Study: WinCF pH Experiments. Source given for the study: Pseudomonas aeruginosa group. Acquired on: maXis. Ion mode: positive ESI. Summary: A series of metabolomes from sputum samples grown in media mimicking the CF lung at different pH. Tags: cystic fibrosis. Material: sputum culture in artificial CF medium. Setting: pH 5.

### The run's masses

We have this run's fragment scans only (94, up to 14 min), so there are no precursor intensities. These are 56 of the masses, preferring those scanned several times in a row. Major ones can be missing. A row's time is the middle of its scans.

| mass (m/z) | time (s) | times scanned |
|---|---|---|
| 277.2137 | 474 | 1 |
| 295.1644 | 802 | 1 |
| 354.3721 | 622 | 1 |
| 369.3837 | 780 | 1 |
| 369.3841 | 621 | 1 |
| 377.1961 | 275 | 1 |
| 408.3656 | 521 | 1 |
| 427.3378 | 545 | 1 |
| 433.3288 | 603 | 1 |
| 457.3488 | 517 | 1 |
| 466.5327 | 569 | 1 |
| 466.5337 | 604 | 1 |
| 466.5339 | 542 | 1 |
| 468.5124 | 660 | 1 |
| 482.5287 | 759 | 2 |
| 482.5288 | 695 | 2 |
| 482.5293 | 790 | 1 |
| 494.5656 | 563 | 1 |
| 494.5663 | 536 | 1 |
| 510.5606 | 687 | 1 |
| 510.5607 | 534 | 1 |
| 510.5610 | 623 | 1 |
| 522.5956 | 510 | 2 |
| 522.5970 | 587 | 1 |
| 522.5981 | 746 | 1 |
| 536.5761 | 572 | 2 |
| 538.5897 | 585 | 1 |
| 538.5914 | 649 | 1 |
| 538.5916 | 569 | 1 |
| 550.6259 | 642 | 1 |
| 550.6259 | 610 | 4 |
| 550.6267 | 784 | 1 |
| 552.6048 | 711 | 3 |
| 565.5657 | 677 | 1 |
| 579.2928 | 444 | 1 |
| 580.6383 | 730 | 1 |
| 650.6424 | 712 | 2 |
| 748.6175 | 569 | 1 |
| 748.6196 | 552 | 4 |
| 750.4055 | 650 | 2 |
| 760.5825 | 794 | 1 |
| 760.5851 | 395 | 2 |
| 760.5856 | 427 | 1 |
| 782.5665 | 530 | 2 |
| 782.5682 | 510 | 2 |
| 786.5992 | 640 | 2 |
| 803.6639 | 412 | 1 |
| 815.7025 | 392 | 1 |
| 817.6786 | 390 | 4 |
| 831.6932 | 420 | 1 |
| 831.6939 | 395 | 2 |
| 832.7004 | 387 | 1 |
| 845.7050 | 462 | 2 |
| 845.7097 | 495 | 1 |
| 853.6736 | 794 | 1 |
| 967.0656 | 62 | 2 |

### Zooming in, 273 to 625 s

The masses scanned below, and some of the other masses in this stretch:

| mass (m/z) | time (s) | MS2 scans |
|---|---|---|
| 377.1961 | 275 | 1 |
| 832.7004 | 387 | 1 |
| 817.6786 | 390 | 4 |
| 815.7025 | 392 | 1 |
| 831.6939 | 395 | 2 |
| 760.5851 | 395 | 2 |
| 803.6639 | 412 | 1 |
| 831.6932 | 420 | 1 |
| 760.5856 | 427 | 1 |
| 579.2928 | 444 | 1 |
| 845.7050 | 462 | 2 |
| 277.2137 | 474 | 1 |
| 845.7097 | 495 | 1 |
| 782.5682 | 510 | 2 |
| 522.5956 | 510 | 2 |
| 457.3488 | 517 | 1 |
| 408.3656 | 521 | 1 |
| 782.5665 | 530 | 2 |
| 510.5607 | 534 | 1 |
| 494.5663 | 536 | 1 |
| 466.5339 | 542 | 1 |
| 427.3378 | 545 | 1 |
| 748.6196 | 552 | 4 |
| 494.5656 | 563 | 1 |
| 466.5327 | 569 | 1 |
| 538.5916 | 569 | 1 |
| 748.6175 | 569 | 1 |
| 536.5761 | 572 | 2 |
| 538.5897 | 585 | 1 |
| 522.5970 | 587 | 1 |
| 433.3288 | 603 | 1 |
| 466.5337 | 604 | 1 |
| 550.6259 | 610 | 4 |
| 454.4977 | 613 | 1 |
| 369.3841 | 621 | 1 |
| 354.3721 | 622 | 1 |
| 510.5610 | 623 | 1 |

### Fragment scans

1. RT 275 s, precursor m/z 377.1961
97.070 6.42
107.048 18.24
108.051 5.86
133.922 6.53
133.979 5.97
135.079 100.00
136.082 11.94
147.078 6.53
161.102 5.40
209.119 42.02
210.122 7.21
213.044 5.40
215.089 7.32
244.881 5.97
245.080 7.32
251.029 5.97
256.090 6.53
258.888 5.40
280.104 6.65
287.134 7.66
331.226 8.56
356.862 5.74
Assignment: [M+H]+ of C21H28O6, probably Bisphenol A bis(2,3-dihydroxypropyl) ether, CC(C)(c1ccc(OCC(O)CO)cc1)c1ccc(OCC(O)CO)cc1. Class: Benzene and substituted derivatives.
Peak formulas, by exact mass: 245.080 = C14H13O4+; 135.079 = C9H11O+; 107.048 = C7H7O+
Structure candidates for C21H28O6 [M+H]+, most likely first: Bisphenol A bis(2,3-dihydroxypropyl) ether, CC(C)(c1ccc(OCC(O)CO)cc1)c1ccc(OCC(O)CO)cc1, p=85%; other, p=15%

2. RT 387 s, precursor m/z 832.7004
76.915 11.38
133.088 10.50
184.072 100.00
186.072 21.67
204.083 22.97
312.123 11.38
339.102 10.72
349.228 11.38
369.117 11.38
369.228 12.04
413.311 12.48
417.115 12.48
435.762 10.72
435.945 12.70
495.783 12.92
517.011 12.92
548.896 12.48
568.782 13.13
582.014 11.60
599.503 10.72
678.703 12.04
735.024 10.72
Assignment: Ion formula probably C47H96N2O7P+. What was isolated is the M+1 isotope of that ion.

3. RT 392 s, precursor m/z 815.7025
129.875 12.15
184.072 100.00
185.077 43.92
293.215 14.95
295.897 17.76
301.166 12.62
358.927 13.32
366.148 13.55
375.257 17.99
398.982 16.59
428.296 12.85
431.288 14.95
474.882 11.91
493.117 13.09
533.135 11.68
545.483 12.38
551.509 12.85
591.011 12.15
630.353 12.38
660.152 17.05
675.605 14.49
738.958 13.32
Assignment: [M+H]+ of SM 42:1;O2, C47H95N2O6P (rule-based lipid annotation). Sum composition; the individual chains are not resolved.
Peak formulas, by exact mass: 675.605 = C40H84O5P+; 545.483 = C31H66N2O3P+

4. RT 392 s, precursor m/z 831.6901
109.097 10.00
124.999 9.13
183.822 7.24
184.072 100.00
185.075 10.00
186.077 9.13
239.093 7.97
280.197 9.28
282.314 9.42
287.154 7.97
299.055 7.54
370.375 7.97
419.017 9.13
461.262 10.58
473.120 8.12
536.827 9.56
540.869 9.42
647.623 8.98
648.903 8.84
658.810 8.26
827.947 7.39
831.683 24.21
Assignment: Ion formula probably C47H96N2O7P+. A better scan would help confirm this.
Peak formulas, by exact mass: 282.314 = C19H40N+; 124.999 = C4HN2O3+

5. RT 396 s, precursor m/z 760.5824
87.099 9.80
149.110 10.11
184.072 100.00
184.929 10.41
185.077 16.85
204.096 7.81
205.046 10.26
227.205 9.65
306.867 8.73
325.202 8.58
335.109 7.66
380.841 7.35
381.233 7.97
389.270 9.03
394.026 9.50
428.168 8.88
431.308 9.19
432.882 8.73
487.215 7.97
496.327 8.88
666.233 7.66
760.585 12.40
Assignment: phosphatidylcholine; PC 34:1; C42H82NO8P; [M+H]+. Only the total of carbons and double bonds is known.
Peak formulas, by exact mass: 760.585 = C42H83NO8P+ (precursor); 325.202 = C18H29O5+; 205.046 = C4H14O7P+

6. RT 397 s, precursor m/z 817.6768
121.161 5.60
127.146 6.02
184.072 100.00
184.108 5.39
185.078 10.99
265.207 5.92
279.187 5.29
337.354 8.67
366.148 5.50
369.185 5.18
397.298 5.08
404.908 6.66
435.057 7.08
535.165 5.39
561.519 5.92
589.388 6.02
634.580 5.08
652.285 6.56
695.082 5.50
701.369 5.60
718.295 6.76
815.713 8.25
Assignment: Tentatively the lipid PC O-38:2 (C46H90NO7P, [M+NH4]+). A better scan would help confirm this.

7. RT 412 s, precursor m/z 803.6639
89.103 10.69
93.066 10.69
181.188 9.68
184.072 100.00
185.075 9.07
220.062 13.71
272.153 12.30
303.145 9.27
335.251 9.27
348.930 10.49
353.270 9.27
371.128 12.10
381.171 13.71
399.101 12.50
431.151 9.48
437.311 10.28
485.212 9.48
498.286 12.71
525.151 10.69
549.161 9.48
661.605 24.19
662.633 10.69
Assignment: Ion formula probably C45H92N2O7P+.
Peak formulas, by exact mass: 437.311 = C21H46N2O5P+; 220.062 = C11H10NO4+; 93.066 = C2H9N2O2+

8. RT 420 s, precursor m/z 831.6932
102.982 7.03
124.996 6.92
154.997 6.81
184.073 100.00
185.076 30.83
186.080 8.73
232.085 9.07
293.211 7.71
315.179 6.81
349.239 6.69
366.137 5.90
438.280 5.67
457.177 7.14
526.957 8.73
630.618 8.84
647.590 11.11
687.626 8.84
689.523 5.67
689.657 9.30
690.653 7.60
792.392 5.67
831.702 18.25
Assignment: Probably SM 42:1;O3, C47H95N2O7P, as [M+H]+.
Peak formulas, by exact mass: 831.702 = C47H96N2O7P+ (precursor); 690.653 = C41H89NO4P+; 689.523 = C37H74N2O7P+; 630.618 = C42H80NO2+; 293.211 = C18H29O3+

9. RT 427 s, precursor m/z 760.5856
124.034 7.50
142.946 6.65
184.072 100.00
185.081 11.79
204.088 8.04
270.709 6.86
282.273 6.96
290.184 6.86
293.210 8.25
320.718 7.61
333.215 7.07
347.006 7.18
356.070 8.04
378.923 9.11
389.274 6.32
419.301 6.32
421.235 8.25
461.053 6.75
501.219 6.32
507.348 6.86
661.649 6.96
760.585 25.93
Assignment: PC 34:1, C42H82NO8P, [M+H]+; phosphatidylcholine by its class-specific fragments.
Peak formulas, by exact mass: 760.585 = C42H83NO8P+ (precursor); 421.235 = C20H38O7P+; 293.210 = C18H29O3+; 185.081 = C9H13O4+

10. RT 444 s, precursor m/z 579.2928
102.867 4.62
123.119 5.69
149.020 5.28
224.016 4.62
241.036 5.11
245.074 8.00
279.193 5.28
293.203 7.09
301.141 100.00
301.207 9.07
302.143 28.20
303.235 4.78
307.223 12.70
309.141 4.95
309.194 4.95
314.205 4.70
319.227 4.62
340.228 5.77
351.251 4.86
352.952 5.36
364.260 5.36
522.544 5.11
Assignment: Ion formula probably C32H44NaO8+.
Peak formulas, by exact mass: 319.227 = C20H31O3+; 307.223 = C17H32NaO3+; 301.141 = C16H22NaO4+; 279.193 = C15H28NaO3+; 149.020 = C6H6NaO3+

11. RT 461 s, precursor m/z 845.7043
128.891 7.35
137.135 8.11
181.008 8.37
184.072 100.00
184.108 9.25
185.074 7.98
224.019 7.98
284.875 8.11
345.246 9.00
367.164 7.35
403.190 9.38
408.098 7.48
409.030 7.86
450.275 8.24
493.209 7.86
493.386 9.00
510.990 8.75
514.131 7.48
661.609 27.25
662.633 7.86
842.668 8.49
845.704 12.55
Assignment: Tentatively the lipid PC O-40:2 (C48H94NO7P, [M+NH4]+). A better scan would help confirm this.
Peak formulas, by exact mass: 845.704 = C48H98N2O7P+ (precursor); 450.275 = C25H41NO4P+

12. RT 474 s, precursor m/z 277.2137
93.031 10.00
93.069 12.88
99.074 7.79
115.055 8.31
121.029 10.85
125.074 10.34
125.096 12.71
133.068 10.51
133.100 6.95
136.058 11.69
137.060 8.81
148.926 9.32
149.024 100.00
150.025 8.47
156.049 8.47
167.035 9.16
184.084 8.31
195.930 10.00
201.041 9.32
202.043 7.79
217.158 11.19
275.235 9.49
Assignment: Small ions: 125.096 C8H13O+.

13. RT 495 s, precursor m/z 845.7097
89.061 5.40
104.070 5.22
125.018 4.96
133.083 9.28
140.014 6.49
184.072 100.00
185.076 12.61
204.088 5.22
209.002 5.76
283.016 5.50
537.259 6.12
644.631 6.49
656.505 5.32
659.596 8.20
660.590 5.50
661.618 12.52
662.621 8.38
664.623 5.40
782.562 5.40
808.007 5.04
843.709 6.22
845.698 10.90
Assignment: Probably PC O-40:2, C48H94NO7P, as [M+NH4]+.
Peak formulas, by exact mass: 664.623 = C42H82NO4+; 661.618 = C46H79NO+•; 644.631 = C43H82NO2+; 104.070 = C4H10NO2+

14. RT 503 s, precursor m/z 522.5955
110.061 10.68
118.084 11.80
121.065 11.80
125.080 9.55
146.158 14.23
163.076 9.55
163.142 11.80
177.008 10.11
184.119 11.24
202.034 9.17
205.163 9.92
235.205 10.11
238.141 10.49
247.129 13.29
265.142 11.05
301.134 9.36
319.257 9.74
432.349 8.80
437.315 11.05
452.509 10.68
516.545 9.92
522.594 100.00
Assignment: Ion formula probably C36H76N+. A better scan would help confirm this. Some main peaks are unassigned, so the spectrum may be mixed.

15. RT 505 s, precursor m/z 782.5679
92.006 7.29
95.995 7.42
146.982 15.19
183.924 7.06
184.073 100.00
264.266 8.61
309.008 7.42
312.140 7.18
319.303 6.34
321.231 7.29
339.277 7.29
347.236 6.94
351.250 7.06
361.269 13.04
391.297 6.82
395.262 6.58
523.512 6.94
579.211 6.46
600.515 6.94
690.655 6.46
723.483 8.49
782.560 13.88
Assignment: Likely formula C44H80NO8P ([M+H]+, ion C44H81NO8P+). Class: Glycerophospholipids.

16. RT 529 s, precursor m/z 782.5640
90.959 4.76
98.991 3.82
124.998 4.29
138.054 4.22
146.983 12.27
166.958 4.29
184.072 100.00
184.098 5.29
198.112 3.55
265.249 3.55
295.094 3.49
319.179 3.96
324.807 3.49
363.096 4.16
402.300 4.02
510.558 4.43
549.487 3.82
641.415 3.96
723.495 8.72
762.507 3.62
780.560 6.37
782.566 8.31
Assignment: Ion formula probably C42H82NNaO8P+. Class: Glycerophospholipids.
Peak formulas, by exact mass: 782.566 = C42H82NNaO8P+ (precursor); 723.495 = C39H73NaO8P+ (loss of C3H9N); 510.558 = C34H72NO+; 402.300 = C25H40NO3+; 146.983 = C4H4O4P+; 138.054 = C7H8NO2+; 90.959 = CO3P+

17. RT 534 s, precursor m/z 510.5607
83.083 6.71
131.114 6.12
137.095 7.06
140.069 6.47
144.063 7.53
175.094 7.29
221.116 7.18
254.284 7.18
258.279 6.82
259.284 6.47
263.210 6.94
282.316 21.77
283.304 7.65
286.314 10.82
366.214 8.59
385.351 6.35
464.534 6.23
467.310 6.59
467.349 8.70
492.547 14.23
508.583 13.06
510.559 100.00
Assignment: Ion formula probably C34H72NO+.

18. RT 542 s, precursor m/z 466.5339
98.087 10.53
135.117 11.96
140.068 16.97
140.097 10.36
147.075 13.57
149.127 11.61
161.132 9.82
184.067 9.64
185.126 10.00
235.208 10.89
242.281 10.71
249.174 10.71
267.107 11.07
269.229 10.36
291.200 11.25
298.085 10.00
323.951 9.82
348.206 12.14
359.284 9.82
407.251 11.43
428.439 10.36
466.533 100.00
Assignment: Ion formula probably C32H68N+. A better scan would help confirm this. Some main peaks are unassigned, so the spectrum may be mixed.

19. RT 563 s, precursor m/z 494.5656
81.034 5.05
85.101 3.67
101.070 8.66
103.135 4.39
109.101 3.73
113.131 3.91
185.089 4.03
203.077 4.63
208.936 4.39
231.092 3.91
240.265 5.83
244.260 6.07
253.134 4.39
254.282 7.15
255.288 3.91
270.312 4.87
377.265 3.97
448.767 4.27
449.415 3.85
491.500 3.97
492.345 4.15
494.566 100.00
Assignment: Ion formula probably C34H72N+.

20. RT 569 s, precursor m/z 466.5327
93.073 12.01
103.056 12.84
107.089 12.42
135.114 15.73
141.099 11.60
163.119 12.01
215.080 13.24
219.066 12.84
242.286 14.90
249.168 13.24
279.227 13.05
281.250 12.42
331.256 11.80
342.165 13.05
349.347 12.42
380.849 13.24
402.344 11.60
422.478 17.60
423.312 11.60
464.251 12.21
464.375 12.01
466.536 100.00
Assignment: Ion formula probably C32H68N+. A better scan would help confirm this. Some main peaks are unassigned, so the spectrum may be mixed.

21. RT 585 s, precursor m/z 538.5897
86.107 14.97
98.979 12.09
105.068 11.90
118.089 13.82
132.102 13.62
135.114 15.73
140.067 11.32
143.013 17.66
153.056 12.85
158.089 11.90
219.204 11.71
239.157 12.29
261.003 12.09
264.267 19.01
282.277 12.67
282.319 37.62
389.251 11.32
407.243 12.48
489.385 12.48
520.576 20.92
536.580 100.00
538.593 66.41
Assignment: Ion formula probably C36H76NO+. A better scan would help confirm this. Some main peaks are unassigned, so the spectrum may be mixed.

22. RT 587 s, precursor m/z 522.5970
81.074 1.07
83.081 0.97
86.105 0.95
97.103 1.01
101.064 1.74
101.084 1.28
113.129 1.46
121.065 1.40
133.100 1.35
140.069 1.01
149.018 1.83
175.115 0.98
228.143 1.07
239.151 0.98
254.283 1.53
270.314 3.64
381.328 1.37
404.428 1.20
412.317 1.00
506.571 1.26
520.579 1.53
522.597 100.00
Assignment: Ion formula probably C36H76N+.

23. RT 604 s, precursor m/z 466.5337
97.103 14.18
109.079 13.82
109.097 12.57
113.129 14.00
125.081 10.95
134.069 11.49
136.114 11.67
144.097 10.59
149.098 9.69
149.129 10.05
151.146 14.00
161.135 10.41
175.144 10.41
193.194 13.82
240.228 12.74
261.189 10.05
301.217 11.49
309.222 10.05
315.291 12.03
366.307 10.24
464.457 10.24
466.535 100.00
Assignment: Ion formula probably C32H68N+. Some main peaks are unassigned, so the spectrum may be mixed.

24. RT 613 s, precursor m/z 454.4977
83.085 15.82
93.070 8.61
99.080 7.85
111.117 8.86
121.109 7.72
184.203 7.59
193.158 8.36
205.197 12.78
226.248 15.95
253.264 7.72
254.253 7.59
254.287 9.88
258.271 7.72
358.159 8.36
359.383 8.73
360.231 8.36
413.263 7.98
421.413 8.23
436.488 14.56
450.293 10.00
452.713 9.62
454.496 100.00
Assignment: Ion formula C30H64NO+; adduct and structure open. A better scan would help confirm this.

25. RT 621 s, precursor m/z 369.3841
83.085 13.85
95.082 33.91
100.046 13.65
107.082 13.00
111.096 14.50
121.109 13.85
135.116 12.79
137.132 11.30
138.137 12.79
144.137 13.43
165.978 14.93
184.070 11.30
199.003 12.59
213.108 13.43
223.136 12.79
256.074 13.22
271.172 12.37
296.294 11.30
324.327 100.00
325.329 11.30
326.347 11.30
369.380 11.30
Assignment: Ion formula probably C23H49N2O+. Some main peaks are unassigned, so the spectrum may be mixed.

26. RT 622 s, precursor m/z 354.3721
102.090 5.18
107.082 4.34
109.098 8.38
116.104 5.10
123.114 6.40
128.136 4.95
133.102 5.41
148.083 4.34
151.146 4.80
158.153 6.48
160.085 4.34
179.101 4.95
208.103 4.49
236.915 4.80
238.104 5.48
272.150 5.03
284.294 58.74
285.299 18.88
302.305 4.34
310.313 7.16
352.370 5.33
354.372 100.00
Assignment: Likely formula C23H47NO ([M+H]+, ion C23H48NO+). Class: Fatty Acyls.
Peak formulas, by exact mass: 284.294 = C18H38NO+ (loss of C5H10); 158.153 = C9H20NO+

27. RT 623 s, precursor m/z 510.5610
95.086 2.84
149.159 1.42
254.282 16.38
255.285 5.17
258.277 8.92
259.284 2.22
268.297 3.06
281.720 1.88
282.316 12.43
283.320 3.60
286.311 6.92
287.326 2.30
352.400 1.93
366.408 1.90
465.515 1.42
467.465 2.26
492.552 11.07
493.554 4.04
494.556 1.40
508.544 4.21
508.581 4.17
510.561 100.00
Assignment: Ion formula probably C34H72NO+.
Peak formulas, by exact mass: 510.561 = C34H72NO+ (precursor); 492.552 = C34H70N+ (loss of H2O); 366.408 = C25H52N+; 286.311 = C18H40NO+; 282.316 = C19H40N+; 254.282 = C17H36N+; 95.086 = C7H11+
Structure candidates for C34H71NO [M+H]+, most likely first: N-hexadecyl-N-octadecylhydroxylamine, CCCCCCCCCCCCCCCCCCN(O)CCCCCCCCCCCCCCCC, p=16%; 1-(hexadecylamino)octadecan-2-ol, CCCCCCCCCCCCCCCCNCC(O)CCCCCCCCCCCCCCCC, p=13%; 1-(octadecylamino)hexadecan-2-ol, CCCCCCCCCCCCCCCCCCNCC(O)CCCCCCCCCCCCCC, p=4%; N,N-di(heptadecyl)hydroxylamine, CCCCCCCCCCCCCCCCCN(O)CCCCCCCCCCCCCCCCC, p=4%; other, p=63%

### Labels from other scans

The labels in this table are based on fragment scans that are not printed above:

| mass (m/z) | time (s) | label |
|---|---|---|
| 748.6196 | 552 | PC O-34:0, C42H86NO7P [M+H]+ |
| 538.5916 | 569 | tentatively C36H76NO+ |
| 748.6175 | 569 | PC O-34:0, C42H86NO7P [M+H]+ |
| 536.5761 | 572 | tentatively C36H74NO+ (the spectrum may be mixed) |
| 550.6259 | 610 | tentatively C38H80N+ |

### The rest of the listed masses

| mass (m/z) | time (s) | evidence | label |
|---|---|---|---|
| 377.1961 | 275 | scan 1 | likely Bisphenol A bis(2,3-dihydroxypropyl) ether, C21H28O6 [M+H]+, usually a lab contaminant |
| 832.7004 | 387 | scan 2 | perhaps an isotope peak of C47H96N2O7P+ |
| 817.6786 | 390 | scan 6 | tentatively PC O-38:2, C46H90NO7P [M+NH4]+ |
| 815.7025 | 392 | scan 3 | SM 42:1;O2, C47H95N2O6P [M+H]+ |
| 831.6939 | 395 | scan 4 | tentatively C47H96N2O7P+ |
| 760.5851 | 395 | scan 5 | PC 34:1, C42H82NO8P [M+H]+ |
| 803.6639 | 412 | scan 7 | tentatively C45H92N2O7P+ |
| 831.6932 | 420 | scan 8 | likely SM 42:1;O3, C47H95N2O7P [M+H]+ |
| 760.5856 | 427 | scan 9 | PC 34:1, C42H82NO8P [M+H]+ |
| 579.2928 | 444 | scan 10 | tentatively C32H44NaO8+ |
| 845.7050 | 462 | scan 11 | tentatively PC O-40:2, C48H94NO7P [M+NH4]+ |
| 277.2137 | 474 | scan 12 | unlabelled |
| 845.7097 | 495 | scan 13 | likely PC O-40:2, C48H94NO7P [M+NH4]+ |
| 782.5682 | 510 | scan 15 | probably C44H80NO8P [M+H]+ |
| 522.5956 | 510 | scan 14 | tentatively C36H76N+ (the spectrum may be mixed) |
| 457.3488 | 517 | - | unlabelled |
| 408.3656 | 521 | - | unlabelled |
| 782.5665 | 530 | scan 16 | tentatively C42H82NNaO8P+ |
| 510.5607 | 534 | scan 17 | tentatively C34H72NO+ |
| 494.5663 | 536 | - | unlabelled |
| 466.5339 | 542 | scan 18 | tentatively C32H68N+ (the spectrum may be mixed) |
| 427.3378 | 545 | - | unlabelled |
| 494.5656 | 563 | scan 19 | tentatively C34H72N+ |
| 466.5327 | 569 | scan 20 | tentatively C32H68N+ (the spectrum may be mixed) |
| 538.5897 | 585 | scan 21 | tentatively C36H76NO+ (the spectrum may be mixed) |
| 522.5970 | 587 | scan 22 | tentatively C36H76N+ |
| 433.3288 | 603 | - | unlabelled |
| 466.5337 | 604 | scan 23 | tentatively C32H68N+ (the spectrum may be mixed) |
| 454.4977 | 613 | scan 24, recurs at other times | probably C30H64NO+ (perhaps background, or a peak's tail) |
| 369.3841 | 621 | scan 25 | tentatively C23H49N2O+ (the spectrum may be mixed) |
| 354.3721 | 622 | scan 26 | probably C23H47NO [M+H]+ |
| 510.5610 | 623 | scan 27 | tentatively C34H72NO+ |